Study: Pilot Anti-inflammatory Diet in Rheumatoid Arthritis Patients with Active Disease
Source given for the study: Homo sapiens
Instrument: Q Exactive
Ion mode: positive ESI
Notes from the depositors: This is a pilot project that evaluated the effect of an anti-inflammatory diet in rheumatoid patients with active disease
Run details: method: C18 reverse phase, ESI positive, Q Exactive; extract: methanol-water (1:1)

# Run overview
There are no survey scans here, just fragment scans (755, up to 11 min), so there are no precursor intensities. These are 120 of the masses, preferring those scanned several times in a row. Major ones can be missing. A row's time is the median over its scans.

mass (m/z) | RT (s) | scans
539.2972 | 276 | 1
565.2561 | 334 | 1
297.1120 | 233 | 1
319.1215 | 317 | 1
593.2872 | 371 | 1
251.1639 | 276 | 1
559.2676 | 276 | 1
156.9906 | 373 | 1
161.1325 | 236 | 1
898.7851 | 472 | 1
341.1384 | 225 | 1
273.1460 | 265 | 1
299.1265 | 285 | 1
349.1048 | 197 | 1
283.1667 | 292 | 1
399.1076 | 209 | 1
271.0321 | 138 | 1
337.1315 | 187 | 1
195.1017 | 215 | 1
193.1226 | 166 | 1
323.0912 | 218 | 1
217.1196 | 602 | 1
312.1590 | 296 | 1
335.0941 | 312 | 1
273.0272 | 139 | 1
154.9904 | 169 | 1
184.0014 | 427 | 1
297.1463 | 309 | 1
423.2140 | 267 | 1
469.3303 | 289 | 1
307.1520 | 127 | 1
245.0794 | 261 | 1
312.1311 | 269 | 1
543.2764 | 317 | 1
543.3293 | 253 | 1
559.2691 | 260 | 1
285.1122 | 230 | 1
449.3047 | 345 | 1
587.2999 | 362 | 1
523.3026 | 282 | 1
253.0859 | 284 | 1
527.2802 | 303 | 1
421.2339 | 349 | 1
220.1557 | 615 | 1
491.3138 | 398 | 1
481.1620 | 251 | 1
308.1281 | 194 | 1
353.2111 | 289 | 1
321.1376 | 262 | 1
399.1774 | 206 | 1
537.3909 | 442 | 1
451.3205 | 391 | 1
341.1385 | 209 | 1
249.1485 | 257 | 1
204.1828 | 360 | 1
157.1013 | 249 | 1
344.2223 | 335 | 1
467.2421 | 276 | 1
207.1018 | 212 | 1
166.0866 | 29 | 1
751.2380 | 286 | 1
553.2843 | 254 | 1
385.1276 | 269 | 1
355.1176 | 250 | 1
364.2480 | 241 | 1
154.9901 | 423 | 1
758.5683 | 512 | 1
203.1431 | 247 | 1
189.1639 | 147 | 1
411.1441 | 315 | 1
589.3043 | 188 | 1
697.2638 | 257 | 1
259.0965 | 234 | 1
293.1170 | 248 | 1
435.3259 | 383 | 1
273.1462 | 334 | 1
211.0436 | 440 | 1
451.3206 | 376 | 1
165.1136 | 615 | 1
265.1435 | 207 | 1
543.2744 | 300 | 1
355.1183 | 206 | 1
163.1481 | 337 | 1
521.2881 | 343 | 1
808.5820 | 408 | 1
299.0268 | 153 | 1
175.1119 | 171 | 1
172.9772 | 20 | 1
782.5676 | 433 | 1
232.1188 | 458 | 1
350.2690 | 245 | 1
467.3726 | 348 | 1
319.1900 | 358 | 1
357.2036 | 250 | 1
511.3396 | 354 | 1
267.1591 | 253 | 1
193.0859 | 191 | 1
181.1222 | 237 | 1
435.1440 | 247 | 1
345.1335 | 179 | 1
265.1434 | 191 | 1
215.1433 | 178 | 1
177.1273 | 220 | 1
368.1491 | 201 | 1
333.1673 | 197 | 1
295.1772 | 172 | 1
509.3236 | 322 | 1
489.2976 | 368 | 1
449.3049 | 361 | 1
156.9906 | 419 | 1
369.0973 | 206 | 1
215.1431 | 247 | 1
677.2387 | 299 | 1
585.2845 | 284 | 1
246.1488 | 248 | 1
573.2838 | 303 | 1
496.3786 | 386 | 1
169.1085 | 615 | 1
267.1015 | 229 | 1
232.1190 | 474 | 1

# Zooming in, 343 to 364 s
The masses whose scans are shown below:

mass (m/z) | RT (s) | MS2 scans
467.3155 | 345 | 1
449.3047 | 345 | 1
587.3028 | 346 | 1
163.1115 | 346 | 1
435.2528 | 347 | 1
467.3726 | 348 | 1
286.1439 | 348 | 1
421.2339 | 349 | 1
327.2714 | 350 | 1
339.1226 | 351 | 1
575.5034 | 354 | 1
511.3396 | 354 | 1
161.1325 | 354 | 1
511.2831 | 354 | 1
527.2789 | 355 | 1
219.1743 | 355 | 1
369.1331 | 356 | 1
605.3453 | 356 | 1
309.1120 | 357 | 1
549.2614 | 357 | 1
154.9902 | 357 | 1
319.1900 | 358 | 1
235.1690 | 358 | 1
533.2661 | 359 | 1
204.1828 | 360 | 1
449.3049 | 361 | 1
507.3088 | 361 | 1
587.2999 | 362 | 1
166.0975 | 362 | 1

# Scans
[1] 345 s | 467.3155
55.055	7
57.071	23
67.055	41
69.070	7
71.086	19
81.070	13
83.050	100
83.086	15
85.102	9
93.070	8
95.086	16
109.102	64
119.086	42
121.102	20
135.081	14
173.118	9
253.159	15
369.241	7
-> Ion formula probably C30H43O4+. Estimated probability 0.81.

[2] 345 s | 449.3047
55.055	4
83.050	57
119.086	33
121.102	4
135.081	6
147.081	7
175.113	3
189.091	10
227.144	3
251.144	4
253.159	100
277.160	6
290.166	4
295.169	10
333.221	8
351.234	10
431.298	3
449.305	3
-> Ion formula probably C30H41O3+. Estimated probability 0.87.

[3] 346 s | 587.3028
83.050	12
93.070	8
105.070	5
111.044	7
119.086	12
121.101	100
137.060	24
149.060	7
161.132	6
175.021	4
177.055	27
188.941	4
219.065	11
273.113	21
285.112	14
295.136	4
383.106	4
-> Tentative formulas, best first: C24H47N2O14+ 0.14. Small ions: 121.101 C9H13+, 119.086 C9H11+, 111.044 C6H7O2+, 93.070 C7H9+, 83.050 C5H7O+.

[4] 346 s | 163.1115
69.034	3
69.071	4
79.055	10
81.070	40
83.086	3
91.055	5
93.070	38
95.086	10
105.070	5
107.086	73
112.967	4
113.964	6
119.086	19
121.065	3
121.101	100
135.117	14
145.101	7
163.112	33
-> The ion is C11H15O+. Estimated probability 1.00.

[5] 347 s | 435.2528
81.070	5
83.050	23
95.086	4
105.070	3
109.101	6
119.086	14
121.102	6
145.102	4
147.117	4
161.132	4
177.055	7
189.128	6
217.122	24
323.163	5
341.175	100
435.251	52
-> Tentative formulas, best first: C28H35O4+ 0.90; C20H39N2O6S+ 0.09. Small ions: 119.086 C9H11+, 109.101 C8H13+, 83.050 C5H7O+.

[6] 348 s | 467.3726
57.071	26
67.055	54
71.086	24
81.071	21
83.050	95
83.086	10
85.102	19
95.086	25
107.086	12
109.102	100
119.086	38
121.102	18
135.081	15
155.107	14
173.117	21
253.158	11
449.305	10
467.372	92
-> Ion formula probably C28H51O5+. Estimated probability 0.81.

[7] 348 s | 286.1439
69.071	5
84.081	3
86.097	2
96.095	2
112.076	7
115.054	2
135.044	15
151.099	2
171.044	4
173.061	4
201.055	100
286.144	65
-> [M+H]+, C17H19NO3, O=C(C=CC=Cc1ccc2c(c1)OCO2)N1CCCCC1, Piperine [level 2]. (Alkaloids and derivatives)

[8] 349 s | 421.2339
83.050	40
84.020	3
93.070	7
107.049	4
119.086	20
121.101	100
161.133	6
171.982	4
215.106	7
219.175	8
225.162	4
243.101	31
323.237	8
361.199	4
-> Small ions: 161.133 C12H17+, 121.101 C9H13+, 119.086 C9H11+, 93.070 C7H9+, 83.050 C5H7O+.

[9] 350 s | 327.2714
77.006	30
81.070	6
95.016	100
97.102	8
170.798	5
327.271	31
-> Small ions: 97.102 C7H13+, 81.070 C6H9+.

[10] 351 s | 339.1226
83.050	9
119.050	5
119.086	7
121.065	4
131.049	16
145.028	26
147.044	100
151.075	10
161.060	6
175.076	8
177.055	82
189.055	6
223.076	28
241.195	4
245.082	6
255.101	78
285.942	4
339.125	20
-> Putatively Demethoxycurcumin (C20H18O5, [M+H]+): C(=Cc1ccc(O)cc1)C(=O)CC(=O)C=Cc1ccc(O)c(OC)c1. Class: Phenylpropanoids and polyketides > Diarylheptanoids.

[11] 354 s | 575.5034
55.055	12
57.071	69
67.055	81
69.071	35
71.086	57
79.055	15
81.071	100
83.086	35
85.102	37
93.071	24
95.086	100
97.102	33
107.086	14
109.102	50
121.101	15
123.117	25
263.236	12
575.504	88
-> Ion C37H67O4+, likely [M+H-H2O]+ of C37H68O5; structure open. Estimated probability 0.94. Class: Glycerolipids.

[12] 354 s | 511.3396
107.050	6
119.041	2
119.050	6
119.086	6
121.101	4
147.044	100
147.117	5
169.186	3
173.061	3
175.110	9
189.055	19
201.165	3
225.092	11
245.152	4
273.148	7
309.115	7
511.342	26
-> Ion formula probably C30H48NaO5+. Estimated probability 0.78.

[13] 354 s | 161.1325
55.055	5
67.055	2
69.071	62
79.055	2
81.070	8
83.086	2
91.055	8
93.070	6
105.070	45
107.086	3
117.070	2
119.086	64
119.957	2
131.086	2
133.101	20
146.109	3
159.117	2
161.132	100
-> The ion is C12H17+. Estimated probability 0.99.

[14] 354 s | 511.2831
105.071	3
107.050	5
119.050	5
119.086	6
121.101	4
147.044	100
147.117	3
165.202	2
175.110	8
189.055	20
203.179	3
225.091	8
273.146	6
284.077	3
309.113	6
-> Tentative formulas, best first: C26H43N2O6S+ 0.37. Small ions: 119.086 C9H11+.

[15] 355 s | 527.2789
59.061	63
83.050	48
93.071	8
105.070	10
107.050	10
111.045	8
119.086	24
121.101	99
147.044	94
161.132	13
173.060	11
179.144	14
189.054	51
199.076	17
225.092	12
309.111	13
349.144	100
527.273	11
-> Ion formula probably C34H39O5+. Estimated probability 0.76.

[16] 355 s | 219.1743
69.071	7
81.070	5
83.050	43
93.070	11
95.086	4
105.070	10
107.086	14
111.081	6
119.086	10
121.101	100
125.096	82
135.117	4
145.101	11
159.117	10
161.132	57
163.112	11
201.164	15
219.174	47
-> The ion is C15H23O+. Estimated probability 1.00.

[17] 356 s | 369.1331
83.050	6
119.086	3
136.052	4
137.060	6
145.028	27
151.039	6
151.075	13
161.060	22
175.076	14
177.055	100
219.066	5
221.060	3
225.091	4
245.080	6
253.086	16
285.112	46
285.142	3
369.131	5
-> C21H20O6, seen as [M+H]+. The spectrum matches curcumin, COc1cc(C=CC(=O)CC(=O)C=Cc2ccc(O)c(OC)c2)ccc1O (MSI level 2). Could also be COc1cc(C=CC(=O)C=C(O)C=Cc2ccc(O)c(OC)c2)ccc1O. Class: Diarylheptanoids.

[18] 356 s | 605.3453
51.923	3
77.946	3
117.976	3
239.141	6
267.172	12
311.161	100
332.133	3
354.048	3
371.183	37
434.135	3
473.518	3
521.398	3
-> Tentative formulas, best first: C30H54O10P+ 0.37; C35H50NaO7+ 0.21.

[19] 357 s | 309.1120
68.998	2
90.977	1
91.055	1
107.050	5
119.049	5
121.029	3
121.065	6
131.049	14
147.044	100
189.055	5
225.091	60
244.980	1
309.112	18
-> Bisdemethoxycurcumin, C19H16O4, [M+H]+, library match (level 2). SMILES c1cc(C=CC(=O)CC(=O)C=Cc2ccc(O)cc2)ccc1O Could also be 5-hydroxy-1,7-bis(4-hydroxyphenyl)hepta-1,4,6-trien-3-one (O=C(C=Cc1ccc(O)cc1)C=C(O)C=Cc1ccc(O)cc1). (Diarylheptanoids)

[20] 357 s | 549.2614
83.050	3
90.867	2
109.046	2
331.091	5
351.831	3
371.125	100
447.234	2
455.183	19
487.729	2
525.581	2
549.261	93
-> Ion formula probably C34H38NaO5+. Another ion of the same compound would help confirm this. Estimated probability 0.74.

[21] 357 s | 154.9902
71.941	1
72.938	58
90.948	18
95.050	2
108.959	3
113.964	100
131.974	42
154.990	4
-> Likely inorganic or metal-containing ion. Estimated probability 0.80.

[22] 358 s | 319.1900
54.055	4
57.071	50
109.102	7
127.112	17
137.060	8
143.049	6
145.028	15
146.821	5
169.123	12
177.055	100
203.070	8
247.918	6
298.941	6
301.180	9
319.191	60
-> Tentatively CCCCCCCC(O)=CC(=O)C=Cc1ccc(O)c(OC)c1 or a related isomer (C19H26O4, [M+H]+). Estimated probability 0.50.
Possible structures for C19H26O4 [M+H]+ (probability):
  CCCCCCCC(O)=CC(=O)C=Cc1ccc(O)c(OC)c1, p=0.44
  none of these, p=0.56

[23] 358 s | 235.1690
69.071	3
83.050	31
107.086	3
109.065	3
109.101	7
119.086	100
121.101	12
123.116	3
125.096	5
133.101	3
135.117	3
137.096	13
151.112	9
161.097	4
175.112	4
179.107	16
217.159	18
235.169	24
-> The ion is C15H23O2+. Estimated probability 1.00. Class: Prenol lipids.
Possible structures (probability):
  CC(C)=CC(=O)CC(C)C1CCC(C)=CC1=O as [M+H]+, p=0.13
  Bisacurone, CC(C)=CC(=O)CC(C)C1C=CC(C)(O)C(O)C1 as [M+H-H2O]+, p=0.06
  C=C1CCC2(O)CC1C2(C)CC(=O)C=C(C)C as [M+H]+, p=0.04
  CC(C)=CC(=O)CC(C)C1CC=C(C)C(=O)C1 as [M+H]+ (in silico), p=0.03
  none of these, p=0.74

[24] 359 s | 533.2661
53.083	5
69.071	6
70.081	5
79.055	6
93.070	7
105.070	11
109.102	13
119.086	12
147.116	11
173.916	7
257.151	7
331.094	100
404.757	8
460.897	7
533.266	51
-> Small ions: 119.086 C9H11+, 109.102 C8H13+, 105.070 C8H9+, 93.070 C7H9+, 79.055 C6H7+.

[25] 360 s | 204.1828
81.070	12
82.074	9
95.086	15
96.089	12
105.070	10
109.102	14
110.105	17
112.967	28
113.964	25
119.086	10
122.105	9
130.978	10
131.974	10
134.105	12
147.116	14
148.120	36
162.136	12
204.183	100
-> The ion is C15H23+. The selected precursor is its M+1 isotope peak.

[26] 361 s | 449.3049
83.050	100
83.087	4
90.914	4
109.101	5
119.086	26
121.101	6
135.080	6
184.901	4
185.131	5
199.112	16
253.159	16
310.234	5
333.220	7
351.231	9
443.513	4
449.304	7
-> Ion formula probably C30H41O3+. Estimated probability 0.75.

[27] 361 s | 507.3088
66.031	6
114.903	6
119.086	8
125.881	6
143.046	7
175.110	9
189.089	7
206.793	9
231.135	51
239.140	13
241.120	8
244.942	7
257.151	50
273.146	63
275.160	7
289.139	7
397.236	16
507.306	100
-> Small ions: 119.086 C9H11+.

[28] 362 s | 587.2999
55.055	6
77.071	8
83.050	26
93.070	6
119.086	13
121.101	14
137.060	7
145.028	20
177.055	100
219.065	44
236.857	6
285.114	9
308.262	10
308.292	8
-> Ion formula probably C36H43O7+. Estimated probability 0.55.
Possible structures for C36H42O7 [M+H]+ (probability):
  Terpecurcumin i, COc1cc(C=CC(=O)C=C(O)C=Cc2cc(OC)c(O)c(C3C=C(C)CCC3C(C)CC(=O)C=C(C)C)c2)ccc1O, p=0.13
  COc1cc(C=CC(O)=CC(=O)C2C3C=C(C)C(CC3C(C)CC(=O)C=C(C)C)C2c2ccc(O)c(OC)c2)ccc1O, p=0.11
  none of these, p=0.76

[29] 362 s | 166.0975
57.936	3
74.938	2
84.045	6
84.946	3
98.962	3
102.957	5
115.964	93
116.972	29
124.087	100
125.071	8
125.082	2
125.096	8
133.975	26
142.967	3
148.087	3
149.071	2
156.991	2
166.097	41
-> The ion is C8H12N3O+. A better scan would help confirm this. Some main peaks are unassigned, so the spectrum may be mixed.

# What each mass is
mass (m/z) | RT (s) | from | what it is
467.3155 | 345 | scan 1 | tentatively C30H43O4+
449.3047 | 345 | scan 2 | tentatively C30H41O3+
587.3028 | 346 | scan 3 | not assigned
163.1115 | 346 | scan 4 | C11H15O+
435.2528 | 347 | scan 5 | not assigned
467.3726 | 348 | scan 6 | tentatively C28H51O5+
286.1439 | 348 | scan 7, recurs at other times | putatively Piperine, C17H19NO3 [M+H]+ (perhaps background, or a peak's tail)
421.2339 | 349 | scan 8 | not assigned
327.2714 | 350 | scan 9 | not assigned
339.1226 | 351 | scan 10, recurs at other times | putatively Demethoxycurcumin, C20H18O5 [M+H]+ (perhaps background, or a peak's tail)
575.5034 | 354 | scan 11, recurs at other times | probably C37H68O5 [M+H-H2O]+ (perhaps background, or a peak's tail)
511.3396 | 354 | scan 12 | tentatively C30H48NaO5+
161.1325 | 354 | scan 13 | C12H17+
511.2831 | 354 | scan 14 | not assigned
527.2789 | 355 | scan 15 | tentatively C34H39O5+
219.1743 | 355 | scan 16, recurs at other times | C15H23O+ (perhaps background, or a peak's tail)
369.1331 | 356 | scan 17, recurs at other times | putatively curcumin or an isomer, C21H20O6 [M+H]+ (perhaps background, or a peak's tail)
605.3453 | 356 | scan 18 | not assigned
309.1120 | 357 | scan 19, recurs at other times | putatively Bisdemethoxycurcumin or an isomer, C19H16O4 [M+H]+ (perhaps background, or a peak's tail)
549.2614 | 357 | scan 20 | tentatively C34H38NaO5+
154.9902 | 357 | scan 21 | probably an inorganic or metal-containing ion
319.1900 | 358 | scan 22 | tentatively CCCCCCCC(O)=CC(=O)C=Cc1ccc(O)c(OC)c1 or an isomer, C19H26O4 [M+H]+
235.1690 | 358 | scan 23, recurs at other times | C15H23O2+ (perhaps background, or a peak's tail)
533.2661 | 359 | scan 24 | not assigned
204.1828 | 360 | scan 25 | perhaps an isotope peak of C15H23+
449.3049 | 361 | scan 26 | tentatively C30H41O3+
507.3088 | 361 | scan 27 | not assigned
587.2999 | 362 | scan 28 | tentatively C36H43O7+
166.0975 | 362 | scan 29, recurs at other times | probably C8H12N3O+ (the spectrum may be mixed) (perhaps background, or a peak's tail)